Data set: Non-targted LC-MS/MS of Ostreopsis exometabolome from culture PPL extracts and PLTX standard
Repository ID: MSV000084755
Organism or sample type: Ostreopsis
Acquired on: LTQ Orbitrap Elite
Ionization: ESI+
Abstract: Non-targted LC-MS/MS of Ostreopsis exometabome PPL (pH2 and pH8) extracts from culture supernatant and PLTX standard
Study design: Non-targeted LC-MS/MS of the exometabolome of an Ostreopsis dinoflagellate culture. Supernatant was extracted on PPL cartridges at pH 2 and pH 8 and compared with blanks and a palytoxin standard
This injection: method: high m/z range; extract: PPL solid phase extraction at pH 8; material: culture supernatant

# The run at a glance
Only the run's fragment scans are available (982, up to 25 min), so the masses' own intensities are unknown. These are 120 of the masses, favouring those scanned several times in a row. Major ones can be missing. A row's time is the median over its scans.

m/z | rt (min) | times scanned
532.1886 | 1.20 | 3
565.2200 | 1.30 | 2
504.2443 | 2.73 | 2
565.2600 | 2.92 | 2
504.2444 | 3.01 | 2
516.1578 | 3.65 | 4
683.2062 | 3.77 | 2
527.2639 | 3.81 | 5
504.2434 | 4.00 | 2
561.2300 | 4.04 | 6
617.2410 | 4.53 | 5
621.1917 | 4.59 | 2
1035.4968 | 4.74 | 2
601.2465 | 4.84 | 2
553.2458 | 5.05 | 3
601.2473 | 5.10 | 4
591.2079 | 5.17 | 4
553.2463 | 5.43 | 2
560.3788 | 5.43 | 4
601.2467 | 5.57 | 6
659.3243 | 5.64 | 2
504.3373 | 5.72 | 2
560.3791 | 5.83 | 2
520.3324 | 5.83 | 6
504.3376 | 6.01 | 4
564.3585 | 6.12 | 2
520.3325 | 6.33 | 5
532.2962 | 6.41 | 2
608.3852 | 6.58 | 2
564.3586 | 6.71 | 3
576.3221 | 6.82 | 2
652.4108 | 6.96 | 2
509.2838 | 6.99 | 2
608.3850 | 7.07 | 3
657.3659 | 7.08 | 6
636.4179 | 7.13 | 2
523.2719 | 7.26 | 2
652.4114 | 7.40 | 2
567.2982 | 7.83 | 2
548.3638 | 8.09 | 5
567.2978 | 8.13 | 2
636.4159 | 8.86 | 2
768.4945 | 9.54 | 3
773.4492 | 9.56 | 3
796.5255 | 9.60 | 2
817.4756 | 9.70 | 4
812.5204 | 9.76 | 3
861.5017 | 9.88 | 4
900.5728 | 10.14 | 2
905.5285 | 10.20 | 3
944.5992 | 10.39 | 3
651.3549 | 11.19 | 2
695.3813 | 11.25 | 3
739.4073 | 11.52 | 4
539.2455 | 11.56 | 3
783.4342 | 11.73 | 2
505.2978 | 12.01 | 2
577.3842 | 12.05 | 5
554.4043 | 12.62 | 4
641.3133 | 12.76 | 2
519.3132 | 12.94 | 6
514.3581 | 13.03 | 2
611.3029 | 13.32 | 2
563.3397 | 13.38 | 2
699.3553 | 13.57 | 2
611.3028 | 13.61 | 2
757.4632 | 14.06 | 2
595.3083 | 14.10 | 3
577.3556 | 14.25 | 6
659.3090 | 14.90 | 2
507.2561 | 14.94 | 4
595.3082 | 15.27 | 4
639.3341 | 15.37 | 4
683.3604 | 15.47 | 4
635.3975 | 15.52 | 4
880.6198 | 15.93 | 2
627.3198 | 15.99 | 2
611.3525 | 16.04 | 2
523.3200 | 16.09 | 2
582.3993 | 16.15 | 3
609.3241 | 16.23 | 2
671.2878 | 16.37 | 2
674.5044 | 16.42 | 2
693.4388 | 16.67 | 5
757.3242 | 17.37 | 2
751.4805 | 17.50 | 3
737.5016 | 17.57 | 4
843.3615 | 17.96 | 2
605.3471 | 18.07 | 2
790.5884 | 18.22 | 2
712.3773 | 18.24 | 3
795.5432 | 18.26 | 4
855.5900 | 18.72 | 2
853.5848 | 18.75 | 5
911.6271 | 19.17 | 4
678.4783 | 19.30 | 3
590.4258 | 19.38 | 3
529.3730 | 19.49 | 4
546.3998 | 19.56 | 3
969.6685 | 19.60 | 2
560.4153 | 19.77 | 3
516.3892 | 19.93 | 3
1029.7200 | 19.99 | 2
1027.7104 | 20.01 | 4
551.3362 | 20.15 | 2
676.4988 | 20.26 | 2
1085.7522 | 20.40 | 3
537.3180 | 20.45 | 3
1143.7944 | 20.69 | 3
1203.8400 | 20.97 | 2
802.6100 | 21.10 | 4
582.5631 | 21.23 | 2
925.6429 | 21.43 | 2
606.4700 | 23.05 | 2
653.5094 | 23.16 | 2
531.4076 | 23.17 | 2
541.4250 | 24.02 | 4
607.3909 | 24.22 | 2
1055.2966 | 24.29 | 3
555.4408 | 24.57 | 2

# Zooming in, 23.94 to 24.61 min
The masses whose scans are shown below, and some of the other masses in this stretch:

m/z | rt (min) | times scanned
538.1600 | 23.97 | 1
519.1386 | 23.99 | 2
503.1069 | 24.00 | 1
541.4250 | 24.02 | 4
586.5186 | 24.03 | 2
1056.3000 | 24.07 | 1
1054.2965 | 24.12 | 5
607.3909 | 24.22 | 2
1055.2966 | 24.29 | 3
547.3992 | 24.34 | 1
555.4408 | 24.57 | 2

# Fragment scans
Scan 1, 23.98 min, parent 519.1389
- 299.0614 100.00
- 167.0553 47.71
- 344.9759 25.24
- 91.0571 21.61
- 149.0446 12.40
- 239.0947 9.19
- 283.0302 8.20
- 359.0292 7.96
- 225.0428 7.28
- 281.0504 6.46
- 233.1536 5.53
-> Reads as siloxane background ion. (p = 0.95)

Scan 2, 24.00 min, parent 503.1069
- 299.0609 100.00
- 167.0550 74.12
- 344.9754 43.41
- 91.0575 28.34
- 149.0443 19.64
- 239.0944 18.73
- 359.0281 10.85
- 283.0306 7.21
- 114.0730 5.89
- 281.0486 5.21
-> Reads as siloxane background ion. (p = 0.95)

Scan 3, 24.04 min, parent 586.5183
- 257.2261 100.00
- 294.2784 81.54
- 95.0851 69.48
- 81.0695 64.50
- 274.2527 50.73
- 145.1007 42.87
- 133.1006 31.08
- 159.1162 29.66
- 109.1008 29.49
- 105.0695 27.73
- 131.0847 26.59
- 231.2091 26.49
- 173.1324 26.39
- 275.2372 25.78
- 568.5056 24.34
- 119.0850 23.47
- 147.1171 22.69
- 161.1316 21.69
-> Probably Cer 38:5;O2, C38H67NO3, as [M+H]+. (p = 0.76).
Fragment ions: 568.5056 C38H66NO2+ (loss of H2O); 294.2784 C19H36NO+; 275.2372 C19H31O+; 274.2527 C19H32N+; 257.2261 C19H29+; 173.1324 C13H17+; 161.1316 C12H17+; 159.1162 C12H15+; 147.1171 C11H15+; 145.1007 C11H13+; 133.1006 C10H13+; 131.0847 C10H11+; 119.0850 C9H11+; 109.1008 C8H13+; 105.0695 C8H9+; 95.0851 C7H11+; 81.0695 C6H9+

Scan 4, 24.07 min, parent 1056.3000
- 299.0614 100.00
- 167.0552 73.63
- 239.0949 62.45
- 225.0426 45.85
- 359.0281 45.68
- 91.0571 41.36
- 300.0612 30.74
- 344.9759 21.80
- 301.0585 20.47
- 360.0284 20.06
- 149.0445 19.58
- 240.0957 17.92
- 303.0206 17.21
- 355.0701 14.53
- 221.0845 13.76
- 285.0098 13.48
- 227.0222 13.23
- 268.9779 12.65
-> Reads as siloxane background ion. (p = 0.95)

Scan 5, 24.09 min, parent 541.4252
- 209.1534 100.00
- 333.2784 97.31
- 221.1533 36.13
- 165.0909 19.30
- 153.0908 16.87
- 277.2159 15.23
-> Best ion formula, uncertain: C35H57O4+. (p = 0.61).
Fragment ions: 333.2784 C22H37O2+; 277.2159 C18H29O2+; 221.1533 C14H21O2+; 209.1534 C13H21O2+; 165.0909 C10H13O2+; 153.0908 C9H13O2+

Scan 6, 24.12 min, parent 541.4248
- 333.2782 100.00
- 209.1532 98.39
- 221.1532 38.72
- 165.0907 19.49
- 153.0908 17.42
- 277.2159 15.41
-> Best ion formula, uncertain: C35H57O4+. (p = 0.61).
Fragment ions: 333.2782 C22H37O2+; 277.2159 C18H29O2+; 221.1532 C14H21O2+; 209.1532 C13H21O2+; 165.0907 C10H13O2+; 153.0908 C9H13O2+

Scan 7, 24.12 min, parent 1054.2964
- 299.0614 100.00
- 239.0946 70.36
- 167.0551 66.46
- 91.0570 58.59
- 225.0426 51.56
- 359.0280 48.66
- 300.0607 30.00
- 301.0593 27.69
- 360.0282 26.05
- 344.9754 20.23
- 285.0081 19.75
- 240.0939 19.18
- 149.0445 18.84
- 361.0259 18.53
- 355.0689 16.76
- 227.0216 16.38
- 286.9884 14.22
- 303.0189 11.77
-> Reads as siloxane background ion. (p = 0.95)

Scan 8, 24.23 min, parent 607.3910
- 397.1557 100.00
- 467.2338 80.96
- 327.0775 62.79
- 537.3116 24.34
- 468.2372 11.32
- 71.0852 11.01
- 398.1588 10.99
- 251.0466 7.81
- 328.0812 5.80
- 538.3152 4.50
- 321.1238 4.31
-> Ion C38H56O4P+, likely [M+H]+ of C38H55O4P; structure open. (p = 0.95). Class: Organic phosphoric acids and derivatives.
Structure candidates for C38H55O4P [M+H]+, most likely first: CCC(C)(C)c1ccc(OP(=O)(Oc2ccccc2)Oc2ccc(C(C)(C)CC)cc2C(C)(C)CC)c(C(C)(C)CC)c1 (in silico) 0.11; CCC(C)(C)c1ccc(OP(=O)(Oc2ccc(C(C)(C)CC)cc2)Oc2ccc(C(C)(C)CC)cc2C(C)(C)CC)cc1 (in silico) 0.05; something else 0.84
Fragment ions: 537.3116 C33H46O4P+ (loss of C5H10); 467.2338 C28H36O4P+; 397.1557 C23H26O4P+; 327.0775 C18H16O4P+; 321.1238 C17H22O4P+; 251.0466 C12H12O4P+; 71.0852 C5H11+

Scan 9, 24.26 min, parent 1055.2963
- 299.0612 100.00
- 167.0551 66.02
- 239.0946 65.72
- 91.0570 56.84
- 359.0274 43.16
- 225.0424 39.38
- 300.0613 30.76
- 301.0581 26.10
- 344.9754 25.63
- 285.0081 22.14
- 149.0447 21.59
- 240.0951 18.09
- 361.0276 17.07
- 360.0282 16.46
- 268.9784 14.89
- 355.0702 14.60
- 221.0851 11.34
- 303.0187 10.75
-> Reads as siloxane background ion. (p = 0.95)

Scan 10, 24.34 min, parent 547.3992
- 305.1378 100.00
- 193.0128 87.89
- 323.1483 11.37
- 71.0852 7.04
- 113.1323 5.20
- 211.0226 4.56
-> The ion is C33H55O6+. (p = 1.00). Class: Benzene and substituted derivatives.
Fragment ions: 323.1483 C17H23O6+; 305.1378 C17H21O5+; 211.0226 C9H7O6+; 193.0128 C9H5O5+; 113.1323 C8H17+; 71.0852 C5H11+

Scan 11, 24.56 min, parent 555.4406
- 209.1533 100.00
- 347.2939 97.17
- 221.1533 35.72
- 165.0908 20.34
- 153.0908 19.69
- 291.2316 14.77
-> Formula candidates: C36H59O4+ 0.90. If C36H59O4+: assigned ions: 347.2939 C23H39O2+, 291.2316 C19H31O2+, 221.1533 C14H21O2+, 209.1533 C13H21O2+, 165.0908 C10H13O2+, 153.0908 C9H13O2+.

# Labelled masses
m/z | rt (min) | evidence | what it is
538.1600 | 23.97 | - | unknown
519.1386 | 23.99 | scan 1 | probably a siloxane background ion
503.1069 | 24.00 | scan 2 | probably a siloxane background ion
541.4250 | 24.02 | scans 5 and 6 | tentatively C35H57O4+
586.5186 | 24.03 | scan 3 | likely Cer 38:5;O2, C38H67NO3 [M+H]+
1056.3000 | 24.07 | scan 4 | probably a siloxane background ion
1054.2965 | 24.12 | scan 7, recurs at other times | probably a siloxane background ion (perhaps background, or a peak's tail)
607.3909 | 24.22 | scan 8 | probably C38H55O4P [M+H]+
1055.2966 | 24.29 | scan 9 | probably a siloxane background ion
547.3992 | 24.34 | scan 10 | C33H55O6+
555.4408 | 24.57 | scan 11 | unknown